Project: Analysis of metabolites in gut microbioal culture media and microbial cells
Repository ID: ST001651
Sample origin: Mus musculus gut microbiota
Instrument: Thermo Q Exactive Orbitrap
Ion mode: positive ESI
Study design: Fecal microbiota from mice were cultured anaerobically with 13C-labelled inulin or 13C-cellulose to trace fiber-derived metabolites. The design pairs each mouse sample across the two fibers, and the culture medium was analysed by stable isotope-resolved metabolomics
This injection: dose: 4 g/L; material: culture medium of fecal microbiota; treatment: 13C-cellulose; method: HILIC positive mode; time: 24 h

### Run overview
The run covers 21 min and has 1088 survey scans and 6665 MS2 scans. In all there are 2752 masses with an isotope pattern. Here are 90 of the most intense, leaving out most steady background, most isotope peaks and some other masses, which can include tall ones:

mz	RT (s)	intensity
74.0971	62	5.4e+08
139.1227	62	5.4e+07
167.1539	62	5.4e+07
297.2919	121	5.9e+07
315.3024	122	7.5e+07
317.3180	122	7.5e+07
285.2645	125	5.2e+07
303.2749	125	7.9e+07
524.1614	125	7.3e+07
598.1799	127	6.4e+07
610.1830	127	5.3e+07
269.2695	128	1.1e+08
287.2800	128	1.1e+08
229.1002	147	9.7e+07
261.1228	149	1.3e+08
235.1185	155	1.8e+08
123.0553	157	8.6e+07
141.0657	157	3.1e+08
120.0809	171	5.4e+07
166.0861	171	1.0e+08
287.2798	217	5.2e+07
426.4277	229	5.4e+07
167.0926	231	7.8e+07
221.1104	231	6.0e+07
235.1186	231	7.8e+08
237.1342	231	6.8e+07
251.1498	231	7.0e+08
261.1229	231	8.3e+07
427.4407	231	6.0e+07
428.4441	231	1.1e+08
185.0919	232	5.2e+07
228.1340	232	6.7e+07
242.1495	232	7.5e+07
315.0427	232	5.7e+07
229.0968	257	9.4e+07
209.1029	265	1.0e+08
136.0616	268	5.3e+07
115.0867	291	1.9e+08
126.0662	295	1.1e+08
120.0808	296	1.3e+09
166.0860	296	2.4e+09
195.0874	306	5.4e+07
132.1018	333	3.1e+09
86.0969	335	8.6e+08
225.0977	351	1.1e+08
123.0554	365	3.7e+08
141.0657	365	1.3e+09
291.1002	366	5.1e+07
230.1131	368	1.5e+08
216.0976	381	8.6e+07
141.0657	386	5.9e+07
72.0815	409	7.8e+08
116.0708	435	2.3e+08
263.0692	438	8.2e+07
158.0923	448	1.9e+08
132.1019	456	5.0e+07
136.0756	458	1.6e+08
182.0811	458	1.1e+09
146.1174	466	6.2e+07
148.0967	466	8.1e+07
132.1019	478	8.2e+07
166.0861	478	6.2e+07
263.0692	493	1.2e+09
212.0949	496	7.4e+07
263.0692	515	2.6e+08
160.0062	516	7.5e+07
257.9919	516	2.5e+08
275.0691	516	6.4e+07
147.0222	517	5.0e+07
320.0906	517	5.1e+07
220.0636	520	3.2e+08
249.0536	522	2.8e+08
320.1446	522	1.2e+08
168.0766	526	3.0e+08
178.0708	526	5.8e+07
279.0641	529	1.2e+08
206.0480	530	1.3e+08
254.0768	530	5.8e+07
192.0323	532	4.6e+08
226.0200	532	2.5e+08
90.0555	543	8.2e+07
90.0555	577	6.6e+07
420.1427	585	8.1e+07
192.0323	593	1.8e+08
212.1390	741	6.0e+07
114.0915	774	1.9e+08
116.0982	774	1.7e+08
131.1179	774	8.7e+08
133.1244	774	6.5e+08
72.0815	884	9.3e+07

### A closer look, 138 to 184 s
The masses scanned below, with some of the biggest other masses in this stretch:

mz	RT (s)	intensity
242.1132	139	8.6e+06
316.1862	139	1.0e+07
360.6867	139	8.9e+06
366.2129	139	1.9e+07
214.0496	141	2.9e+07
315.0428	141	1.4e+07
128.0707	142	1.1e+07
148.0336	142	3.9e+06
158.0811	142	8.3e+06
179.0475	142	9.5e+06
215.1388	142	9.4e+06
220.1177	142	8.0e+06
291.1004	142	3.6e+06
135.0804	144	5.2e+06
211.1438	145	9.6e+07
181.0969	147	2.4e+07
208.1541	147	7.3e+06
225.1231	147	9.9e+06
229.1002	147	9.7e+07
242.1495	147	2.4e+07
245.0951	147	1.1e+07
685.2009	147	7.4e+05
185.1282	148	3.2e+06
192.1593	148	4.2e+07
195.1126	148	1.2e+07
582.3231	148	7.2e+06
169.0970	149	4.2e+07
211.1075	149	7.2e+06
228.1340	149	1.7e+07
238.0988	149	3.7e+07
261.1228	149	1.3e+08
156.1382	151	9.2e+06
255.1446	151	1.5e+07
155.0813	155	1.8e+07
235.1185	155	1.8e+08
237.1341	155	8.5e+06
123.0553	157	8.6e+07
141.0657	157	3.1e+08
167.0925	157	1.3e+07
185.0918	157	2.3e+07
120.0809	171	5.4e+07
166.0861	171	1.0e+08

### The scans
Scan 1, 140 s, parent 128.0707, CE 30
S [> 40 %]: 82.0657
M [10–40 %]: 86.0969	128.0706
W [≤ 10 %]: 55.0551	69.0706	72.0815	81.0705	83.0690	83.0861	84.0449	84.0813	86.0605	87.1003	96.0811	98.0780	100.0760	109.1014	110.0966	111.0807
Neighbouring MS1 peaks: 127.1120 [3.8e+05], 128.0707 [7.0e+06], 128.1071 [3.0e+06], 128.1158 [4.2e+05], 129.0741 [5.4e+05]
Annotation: Composition C6H10NO2+; not identified further. Confidence 0.99.
Peak formulas, by exact mass: 55.0551: C4H7+; 69.0706: C5H9+; 82.0657: C5H8N+; 84.0813: C5H10N+; 128.0706: C6H10NO2+ precursor

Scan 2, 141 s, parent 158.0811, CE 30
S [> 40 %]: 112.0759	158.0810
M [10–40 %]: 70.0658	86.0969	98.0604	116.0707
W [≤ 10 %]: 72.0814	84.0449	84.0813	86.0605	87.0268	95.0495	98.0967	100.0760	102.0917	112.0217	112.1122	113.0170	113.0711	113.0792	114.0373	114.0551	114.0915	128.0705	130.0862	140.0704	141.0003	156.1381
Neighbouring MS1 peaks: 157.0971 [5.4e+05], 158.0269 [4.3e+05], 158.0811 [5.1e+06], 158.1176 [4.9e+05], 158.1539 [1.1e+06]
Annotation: Ion C7H12NO3+, likely [M+H]+ of C7H11NO3; structure open. Confidence 0.96.
Peak formulas, by exact mass: 70.0658: C4H8N+; 72.0814: C4H10N+; 84.0449: C4H6NO+; 84.0813: C5H10N+; 86.0605: C4H8NO+; 86.0969: C5H12N+; 95.0495: C6H7O+; 98.0604: C5H8NO+; 100.0760: C5H10NO+; 102.0917: C5H12NO+; 112.0759: C6H10NO+; 114.0551: C5H8NO2+; 114.0915: C6H12NO+; 116.0707: C5H10NO2+; 128.0705: C6H10NO2+; 130.0862: C6H12NO2+; 140.0704: C7H10NO2+; 158.0810: C7H12NO3+ precursor

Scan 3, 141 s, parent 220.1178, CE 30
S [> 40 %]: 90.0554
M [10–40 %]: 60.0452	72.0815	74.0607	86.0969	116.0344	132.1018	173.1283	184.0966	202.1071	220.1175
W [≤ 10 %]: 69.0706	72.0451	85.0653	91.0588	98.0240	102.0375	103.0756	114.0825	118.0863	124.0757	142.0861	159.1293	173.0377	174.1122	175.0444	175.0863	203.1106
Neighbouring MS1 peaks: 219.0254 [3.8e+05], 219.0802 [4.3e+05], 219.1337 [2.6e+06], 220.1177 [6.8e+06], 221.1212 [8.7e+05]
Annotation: Tentative: pantothenic acid (C9H17NO5, [M+H]+), C(C)(C)(CO)C(O)C(=O)NCCC(=O)O, or a close isomer. Class: Organic oxygen compounds > Organooxygen compounds.
Peak formulas, by exact mass: 69.0706: C5H9+; 72.0451: C3H6NO+; 85.0653: C5H9O+; 86.0969: C5H12N+; 90.0554: C3H8NO2+; 98.0240: C4H4NO2+; 103.0756: C5H11O2+; 116.0344: C4H6NO3+; 124.0757: C7H10NO+; 142.0861: C7H12NO2+; 174.1122: C8H16NO3+; 184.0966: C9H14NO3+; 202.1071: C9H16NO4+; 220.1175: C9H18NO5+ precursor

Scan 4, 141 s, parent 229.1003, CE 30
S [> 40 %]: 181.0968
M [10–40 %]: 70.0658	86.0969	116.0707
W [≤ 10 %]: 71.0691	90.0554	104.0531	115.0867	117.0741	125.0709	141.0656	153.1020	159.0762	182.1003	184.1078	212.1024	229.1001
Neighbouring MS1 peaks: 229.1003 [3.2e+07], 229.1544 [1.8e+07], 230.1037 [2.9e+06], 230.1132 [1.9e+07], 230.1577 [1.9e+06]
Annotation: Composition C10H17N2O2S+; not identified further. Confidence 1.00.
Peak formulas, by exact mass: 70.0658: C4H8N+; 86.0969: C5H12N+; 116.0707: C5H10NO2+; 125.0709: C6H9N2O+; 181.0968: C9H13N2O2+; 229.1001: C10H17N2O2S+ precursor

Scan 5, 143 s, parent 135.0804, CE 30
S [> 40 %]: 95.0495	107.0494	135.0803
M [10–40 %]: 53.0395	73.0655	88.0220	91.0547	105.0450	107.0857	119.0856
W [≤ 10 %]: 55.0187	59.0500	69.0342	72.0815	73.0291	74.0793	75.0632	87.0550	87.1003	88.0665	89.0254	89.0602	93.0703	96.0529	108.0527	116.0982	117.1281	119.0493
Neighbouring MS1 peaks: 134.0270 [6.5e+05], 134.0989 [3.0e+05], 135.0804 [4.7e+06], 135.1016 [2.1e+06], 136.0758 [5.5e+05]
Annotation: Composition C9H11O+; not identified further. Confidence 0.99.
Peak formulas, by exact mass: 53.0395: C4H5+; 55.0187: C3H3O+; 59.0500: C3H7O+; 69.0342: C4H5O+; 91.0547: C7H7+; 93.0703: C7H9+; 95.0495: C6H7O+; 107.0494: C7H7O+; 107.0857: C8H11+; 119.0493: C8H7O+; 135.0803: C9H11O+ precursor

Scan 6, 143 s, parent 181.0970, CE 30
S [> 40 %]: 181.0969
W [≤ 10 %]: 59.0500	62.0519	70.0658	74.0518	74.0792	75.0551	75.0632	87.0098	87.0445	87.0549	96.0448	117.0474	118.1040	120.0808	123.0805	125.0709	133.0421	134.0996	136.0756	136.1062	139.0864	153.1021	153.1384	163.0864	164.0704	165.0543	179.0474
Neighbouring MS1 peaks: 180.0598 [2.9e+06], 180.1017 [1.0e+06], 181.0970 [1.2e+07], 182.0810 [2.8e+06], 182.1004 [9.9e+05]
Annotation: Composition C9H13N2O2+; not identified further. May be an in-source fragment. Confidence 0.98.
Peak formulas, by exact mass: 59.0500: C3H7O+; 70.0658: C4H8N+; 87.0445: C4H7O2+; 87.0549: C3H7N2O+; 96.0448: C5H6NO+; 120.0808: C8H10N+; 123.0805: C8H11O+; 125.0709: C6H9N2O+; 136.0756: C8H10NO+; 139.0864: C7H11N2O+; 153.1021: C8H13N2O+; 163.0864: C9H11N2O+; 164.0704: C9H10NO2+; 181.0969: C9H13N2O2+ precursor

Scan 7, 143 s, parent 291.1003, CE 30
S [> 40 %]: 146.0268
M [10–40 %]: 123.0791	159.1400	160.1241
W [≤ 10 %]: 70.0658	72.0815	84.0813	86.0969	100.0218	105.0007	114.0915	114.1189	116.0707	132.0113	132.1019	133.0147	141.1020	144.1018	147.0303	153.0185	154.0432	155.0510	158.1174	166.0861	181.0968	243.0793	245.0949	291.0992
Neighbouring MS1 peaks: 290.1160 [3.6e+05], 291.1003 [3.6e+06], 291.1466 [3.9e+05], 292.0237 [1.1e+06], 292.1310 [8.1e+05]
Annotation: Ion C11H19N2O5S+, likely [M+H]+ of C11H18N2O5S; structure open. Confidence 0.96. Likely class: Carboxylic acids and derivatives.
Peak formulas, by exact mass: 72.0815: C4H10N+; 86.0969: C5H12N+; 100.0218: C4H6NS+; 116.0707: C5H10NO2+; 132.0113: C4H6NO2S+; 146.0268: C5H8NO2S+; 245.0949: C10H17N2O3S+; 291.0992: C11H19N2O5S+ precursor

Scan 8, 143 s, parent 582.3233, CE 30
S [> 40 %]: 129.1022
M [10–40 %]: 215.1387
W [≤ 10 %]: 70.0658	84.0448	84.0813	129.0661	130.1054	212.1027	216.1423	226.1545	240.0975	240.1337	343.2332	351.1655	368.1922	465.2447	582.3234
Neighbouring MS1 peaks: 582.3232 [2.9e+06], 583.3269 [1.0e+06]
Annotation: Ion C26H44N7O8+, likely [M+H]+ of C26H43N7O8; structure open. Confidence 0.92. Likely class: Polypeptides.
Structure candidates for C26H43N7O8 [M+H]+, most likely first: 0.21 CC(C)C(NC(=O)C1CCCN1C(=O)C(CCCCN)NC(=O)C(CCC(N)=O)NC(=O)C1CCC(=O)N1)C(=O)O (in silico); 0.79 none of these
Peak formulas, by exact mass: 70.0658: C4H8N+; 84.0813: C5H10N+; 129.1022: C6H13N2O+; 215.1387: C10H19N2O3+; 240.1337: C11H18N3O3+; 582.3234: C26H44N7O8+ precursor

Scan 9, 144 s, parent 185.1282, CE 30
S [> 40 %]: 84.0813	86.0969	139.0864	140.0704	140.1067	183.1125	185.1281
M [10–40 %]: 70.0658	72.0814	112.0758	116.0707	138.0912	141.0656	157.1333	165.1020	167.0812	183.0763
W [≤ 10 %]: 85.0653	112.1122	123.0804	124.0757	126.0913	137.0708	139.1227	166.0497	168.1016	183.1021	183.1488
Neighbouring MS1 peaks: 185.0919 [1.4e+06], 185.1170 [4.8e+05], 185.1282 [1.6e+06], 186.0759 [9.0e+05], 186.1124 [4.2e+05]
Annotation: Ion C9H17N2O2+, likely [M+H]+ of C9H16N2O2; structure open. Confidence 0.83. The spectrum may be mixed.
Peak formulas, by exact mass: 70.0658: C4H8N+; 72.0814: C4H10N+; 84.0813: C5H10N+; 85.0653: C5H9O+; 86.0969: C5H12N+; 112.0758: C6H10NO+; 112.1122: C7H14N+; 116.0707: C5H10NO2+; 123.0804: C8H11O+; 124.0757: C7H10NO+; 126.0913: C7H12NO+; 137.0708: C7H9N2O+; 138.0912: C8H12NO+; 139.0864: C7H11N2O+; 139.1227: C8H15N2+; 140.0704: C7H10NO2+; 140.1067: C8H14NO+; 141.0656: C6H9N2O2+; 157.1333: C8H17N2O+; 168.1016: C9H14NO2+; 185.1281: C9H17N2O2+ precursor

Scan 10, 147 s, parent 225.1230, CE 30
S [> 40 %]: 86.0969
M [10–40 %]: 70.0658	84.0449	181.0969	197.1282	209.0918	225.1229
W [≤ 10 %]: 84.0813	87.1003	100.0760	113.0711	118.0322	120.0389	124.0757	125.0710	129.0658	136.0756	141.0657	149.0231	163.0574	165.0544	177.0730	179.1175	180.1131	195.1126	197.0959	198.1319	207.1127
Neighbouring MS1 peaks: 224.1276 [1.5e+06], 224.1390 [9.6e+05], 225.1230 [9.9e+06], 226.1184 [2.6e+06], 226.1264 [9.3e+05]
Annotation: Ion C11H17N2O3+, likely [M+H]+ of C11H16N2O3; structure open. Confidence 0.81.
Peak formulas, by exact mass: 70.0658: C4H8N+; 84.0449: C4H6NO+; 84.0813: C5H10N+; 86.0969: C5H12N+; 100.0760: C5H10NO+; 129.0658: C5H9N2O2+; 136.0756: C8H10NO+; 141.0657: C6H9N2O2+; 181.0969: C9H13N2O2+; 195.1126: C10H15N2O2+; 197.1282: C10H17N2O2+; 209.0918: C10H13N2O3+; 225.1229: C11H17N2O3+ precursor

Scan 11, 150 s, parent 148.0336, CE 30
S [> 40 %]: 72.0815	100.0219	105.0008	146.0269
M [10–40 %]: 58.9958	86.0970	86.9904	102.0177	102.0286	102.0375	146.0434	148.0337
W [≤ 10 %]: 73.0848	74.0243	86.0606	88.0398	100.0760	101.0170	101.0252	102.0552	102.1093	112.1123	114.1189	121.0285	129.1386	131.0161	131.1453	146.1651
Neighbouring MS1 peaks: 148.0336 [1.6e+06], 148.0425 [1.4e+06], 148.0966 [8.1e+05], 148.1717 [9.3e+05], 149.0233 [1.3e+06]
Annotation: Best ion formula, uncertain: C5H8NO2S+. What was isolated is the M+2 isotope of that ion. Confidence 0.70. The spectrum may be mixed.

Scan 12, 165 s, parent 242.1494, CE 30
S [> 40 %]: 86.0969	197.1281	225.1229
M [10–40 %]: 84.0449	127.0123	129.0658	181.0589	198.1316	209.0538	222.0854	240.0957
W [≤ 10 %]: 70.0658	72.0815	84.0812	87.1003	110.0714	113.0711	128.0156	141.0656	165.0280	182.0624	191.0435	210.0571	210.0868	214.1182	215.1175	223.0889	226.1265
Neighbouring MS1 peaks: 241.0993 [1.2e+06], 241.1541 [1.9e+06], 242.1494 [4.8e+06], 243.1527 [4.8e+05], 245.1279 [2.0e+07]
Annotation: Tentatively CC(C)CC1NC(=O)C(CCC(N)=O)NC1=O or a related isomer (C11H19N3O3, [M+H]+). Confidence 0.51. Likely class: Carboxylic acids and derivatives.
Structure candidates for C11H19N3O3 [M+H]+, most likely first: 0.34 CC(C)CC1NC(=O)C(CCC(N)=O)NC1=O; 0.66 none of these
Peak formulas, by exact mass: 70.0658: C4H8N+; 84.0449: C4H6NO+; 86.0969: C5H12N+; 129.0658: C5H9N2O2+; 141.0656: C6H9N2O2+; 197.1281: C10H17N2O2+; 225.1229: C11H17N2O3+

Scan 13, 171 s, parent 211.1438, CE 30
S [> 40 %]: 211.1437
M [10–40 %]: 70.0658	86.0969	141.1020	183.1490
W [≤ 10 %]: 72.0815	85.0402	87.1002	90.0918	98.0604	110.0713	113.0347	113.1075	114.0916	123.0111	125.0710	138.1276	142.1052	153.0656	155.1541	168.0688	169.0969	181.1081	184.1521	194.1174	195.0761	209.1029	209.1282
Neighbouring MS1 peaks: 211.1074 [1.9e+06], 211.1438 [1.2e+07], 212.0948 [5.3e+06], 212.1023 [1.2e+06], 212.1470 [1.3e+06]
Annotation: C11H18N2O2, [M+H]+: Cyclo(proline-leucine) or an isomer (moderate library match). CC(C)CC1NC(=O)C2CCCN2C1=O.
Peak formulas, by exact mass: 70.0658: C4H8N+; 86.0969: C5H12N+; 98.0604: C5H8NO+; 114.0916: C6H12NO+; 138.1276: C9H16N+; 155.1541: C9H19N2+; 183.1490: C10H19N2O+; 194.1174: C11H16NO2+; 211.1437: C11H19N2O2+ precursor

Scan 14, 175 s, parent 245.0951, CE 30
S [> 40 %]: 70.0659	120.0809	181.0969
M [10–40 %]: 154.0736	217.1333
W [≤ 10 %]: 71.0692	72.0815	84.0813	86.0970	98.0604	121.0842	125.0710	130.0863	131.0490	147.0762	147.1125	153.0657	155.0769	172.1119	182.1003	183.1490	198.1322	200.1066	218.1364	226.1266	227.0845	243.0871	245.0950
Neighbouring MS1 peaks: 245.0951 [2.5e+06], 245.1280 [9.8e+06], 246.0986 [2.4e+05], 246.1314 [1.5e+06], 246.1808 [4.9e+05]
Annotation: Tentatively Cyclo(L-Pro-OMet), C[S+]([O-])CCC1NC(=O)C2CCCN2C1=O or a related isomer (C10H16N2O3S, [M+H]+). Confidence 0.54. The spectrum may be mixed.
Peak formulas, by exact mass: 70.0659: C4H8N+; 72.0815: C4H10N+; 98.0604: C5H8NO+; 120.0809: C8H10N+; 125.0710: C6H9N2O+; 147.1125: C6H15N2O2+; 154.0736: C7H10N2O2+•; 181.0969: C9H13N2O2+; 245.0950: C10H17N2O3S+ precursor

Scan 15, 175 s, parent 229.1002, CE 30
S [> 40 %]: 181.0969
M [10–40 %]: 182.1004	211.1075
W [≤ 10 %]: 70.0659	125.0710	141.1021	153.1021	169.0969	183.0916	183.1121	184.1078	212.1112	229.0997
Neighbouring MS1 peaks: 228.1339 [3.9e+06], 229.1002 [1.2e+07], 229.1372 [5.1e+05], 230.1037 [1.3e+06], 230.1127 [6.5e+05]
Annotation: Ion C10H17N2O2S+, likely [M+H]+ of C10H16N2O2S; structure open. Confidence 0.99. Likely class: Carboxylic acids and derivatives.
Structure candidates for C10H16N2O2S [M+H]+, most likely first: 0.31 cyclo(methionylpropyl), CSCCC1NC(=O)C2CCCN2C1=O; 0.69 none of these
Peak formulas, by exact mass: 125.0710: C6H9N2O+; 141.1021: C7H13N2O+; 169.0969: C8H13N2O2+; 181.0969: C9H13N2O2+; 229.0997: C10H17N2O2S+ precursor

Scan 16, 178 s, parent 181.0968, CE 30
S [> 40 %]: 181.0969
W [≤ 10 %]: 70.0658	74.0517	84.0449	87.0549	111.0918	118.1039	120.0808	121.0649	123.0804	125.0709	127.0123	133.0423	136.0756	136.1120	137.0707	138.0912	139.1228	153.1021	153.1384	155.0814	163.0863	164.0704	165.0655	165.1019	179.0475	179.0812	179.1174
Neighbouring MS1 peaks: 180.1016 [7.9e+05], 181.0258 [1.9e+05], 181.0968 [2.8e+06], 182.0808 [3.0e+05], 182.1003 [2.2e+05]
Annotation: Elutes with scan 15, whose fragments include this mass, so it may be a piece formed before the scan. Without that clue: Composition C9H13N2O2+; not identified further. Confidence 0.99.
Peak formulas, by exact mass: 70.0658: C4H8N+; 84.0449: C4H6NO+; 87.0549: C3H7N2O+; 111.0918: C6H11N2+; 120.0808: C8H10N+; 121.0649: C8H9O+; 123.0804: C8H11O+; 125.0709: C6H9N2O+; 136.0756: C8H10NO+; 137.0707: C7H9N2O+; 138.0912: C8H12NO+; 153.1021: C8H13N2O+; 155.0814: C7H11N2O2+; 163.0863: C9H11N2O+; 164.0704: C9H10NO2+; 165.0655: C8H9N2O2+; 181.0969: C9H13N2O2+ precursor

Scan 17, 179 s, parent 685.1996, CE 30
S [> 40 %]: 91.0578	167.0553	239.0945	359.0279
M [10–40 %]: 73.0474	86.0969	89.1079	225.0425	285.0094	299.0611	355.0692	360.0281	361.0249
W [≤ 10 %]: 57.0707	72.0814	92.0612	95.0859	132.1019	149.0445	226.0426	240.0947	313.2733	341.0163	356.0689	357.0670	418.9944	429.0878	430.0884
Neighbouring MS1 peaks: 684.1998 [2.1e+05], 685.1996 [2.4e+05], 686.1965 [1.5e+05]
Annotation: By mass alone: 132.1019 C6H14NO2+, 89.1079 C4H13N2+, 86.0969 C5H12N+, 72.0814 C4H10N+.

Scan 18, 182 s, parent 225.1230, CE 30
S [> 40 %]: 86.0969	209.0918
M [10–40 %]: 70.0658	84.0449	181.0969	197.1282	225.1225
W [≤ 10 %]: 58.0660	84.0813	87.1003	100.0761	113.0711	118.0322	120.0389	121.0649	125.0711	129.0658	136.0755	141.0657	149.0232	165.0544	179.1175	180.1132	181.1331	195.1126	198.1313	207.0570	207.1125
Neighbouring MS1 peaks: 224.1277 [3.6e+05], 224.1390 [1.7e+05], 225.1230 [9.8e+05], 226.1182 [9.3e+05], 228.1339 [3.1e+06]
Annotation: This mass peaks at the same time as that of scan 12, and together they fit one molecule, C11H19N3O3, as [M+H]+ there and [M+H-NH3]+ here. So this ion is probably C11H17N2O3+.
Peak formulas, by exact mass: 70.0658: C4H8N+; 84.0449: C4H6NO+; 86.0969: C5H12N+; 129.0658: C5H9N2O2+; 141.0657: C6H9N2O2+; 165.0544: C9H9O3+; 181.0969: C9H13N2O2+; 181.1331: C10H17N2O+; 195.1126: C10H15N2O2+; 197.1282: C10H17N2O2+; 207.1125: C11H15N2O2+; 209.0918: C10H13N2O3+; 225.1225: C11H17N2O3+ precursor

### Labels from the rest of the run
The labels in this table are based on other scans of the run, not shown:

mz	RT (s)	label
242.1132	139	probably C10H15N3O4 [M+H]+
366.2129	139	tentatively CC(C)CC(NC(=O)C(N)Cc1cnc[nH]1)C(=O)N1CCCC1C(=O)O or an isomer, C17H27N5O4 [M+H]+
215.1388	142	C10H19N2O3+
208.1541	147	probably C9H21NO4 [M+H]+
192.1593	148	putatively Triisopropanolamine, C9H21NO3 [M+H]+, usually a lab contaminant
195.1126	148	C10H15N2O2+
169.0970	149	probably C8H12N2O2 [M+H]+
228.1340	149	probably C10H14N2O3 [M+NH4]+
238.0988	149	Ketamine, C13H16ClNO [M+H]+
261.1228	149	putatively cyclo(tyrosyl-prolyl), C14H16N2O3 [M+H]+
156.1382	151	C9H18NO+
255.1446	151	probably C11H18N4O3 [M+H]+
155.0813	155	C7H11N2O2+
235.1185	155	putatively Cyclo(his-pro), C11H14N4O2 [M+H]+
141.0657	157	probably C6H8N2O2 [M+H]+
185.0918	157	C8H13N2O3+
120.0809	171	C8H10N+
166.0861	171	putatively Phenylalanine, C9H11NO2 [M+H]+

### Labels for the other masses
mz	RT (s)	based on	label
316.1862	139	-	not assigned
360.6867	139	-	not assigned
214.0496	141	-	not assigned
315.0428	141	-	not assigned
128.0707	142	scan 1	C6H10NO2+
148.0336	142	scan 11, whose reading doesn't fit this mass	not assigned
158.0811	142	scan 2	probably C7H11NO3 [M+H]+
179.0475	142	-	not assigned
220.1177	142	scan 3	tentatively pantothenic acid or an isomer, C9H17NO5 [M+H]+
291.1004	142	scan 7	probably C11H18N2O5S [M+H]+
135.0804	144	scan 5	C9H11O+
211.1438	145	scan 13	tentatively Cyclo(proline-leucine) or an isomer, C11H18N2O2 [M+H]+
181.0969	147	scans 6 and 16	C9H13N2O2+
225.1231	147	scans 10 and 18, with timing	probably [M+H-NH3]+ of the molecule that gives 242.1495 (tentatively CC(C)CC1NC(=O)C(CCC(N)=O)NC1=O or an isomer)
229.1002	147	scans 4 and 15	probably C10H16N2O2S [M+H]+
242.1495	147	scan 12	tentatively CC(C)CC1NC(=O)C(CCC(N)=O)NC1=O or an isomer, C11H19N3O3 [M+H]+
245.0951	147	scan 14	tentatively Cyclo(L-Pro-OMet) or an isomer, C10H16N2O3S [M+H]+ (the spectrum may be mixed)
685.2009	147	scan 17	not assigned
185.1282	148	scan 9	probably C9H16N2O2 [M+H]+ (the spectrum may be mixed)
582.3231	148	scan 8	probably C26H43N7O8 [M+H]+
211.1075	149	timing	probably [M+H]+ of the molecule that gives 228.1340 (C10H14N2O3)
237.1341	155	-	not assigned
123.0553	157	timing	probably [M+H-H2O]+ of the molecule that gives 141.0657 (C6H8N2O2)
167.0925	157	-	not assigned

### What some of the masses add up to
- At 147 s, 2 masses probably come from one molecule, tentatively CC(C)CC1NC(=O)C(CCC(N)=O)NC1=O or an isomer (C11H19N3O3): 242.1495 [M+H]+ and 225.1231 [M+H-NH3]+.
- At 149 s, 2 masses probably come from one molecule, C10H14N2O3: 228.1340 [M+NH4]+ and 211.1075 [M+H]+.
- At 157 s, 2 masses probably come from one molecule, C6H8N2O2: 141.0657 [M+H]+ and 123.0553 [M+H-H2O]+.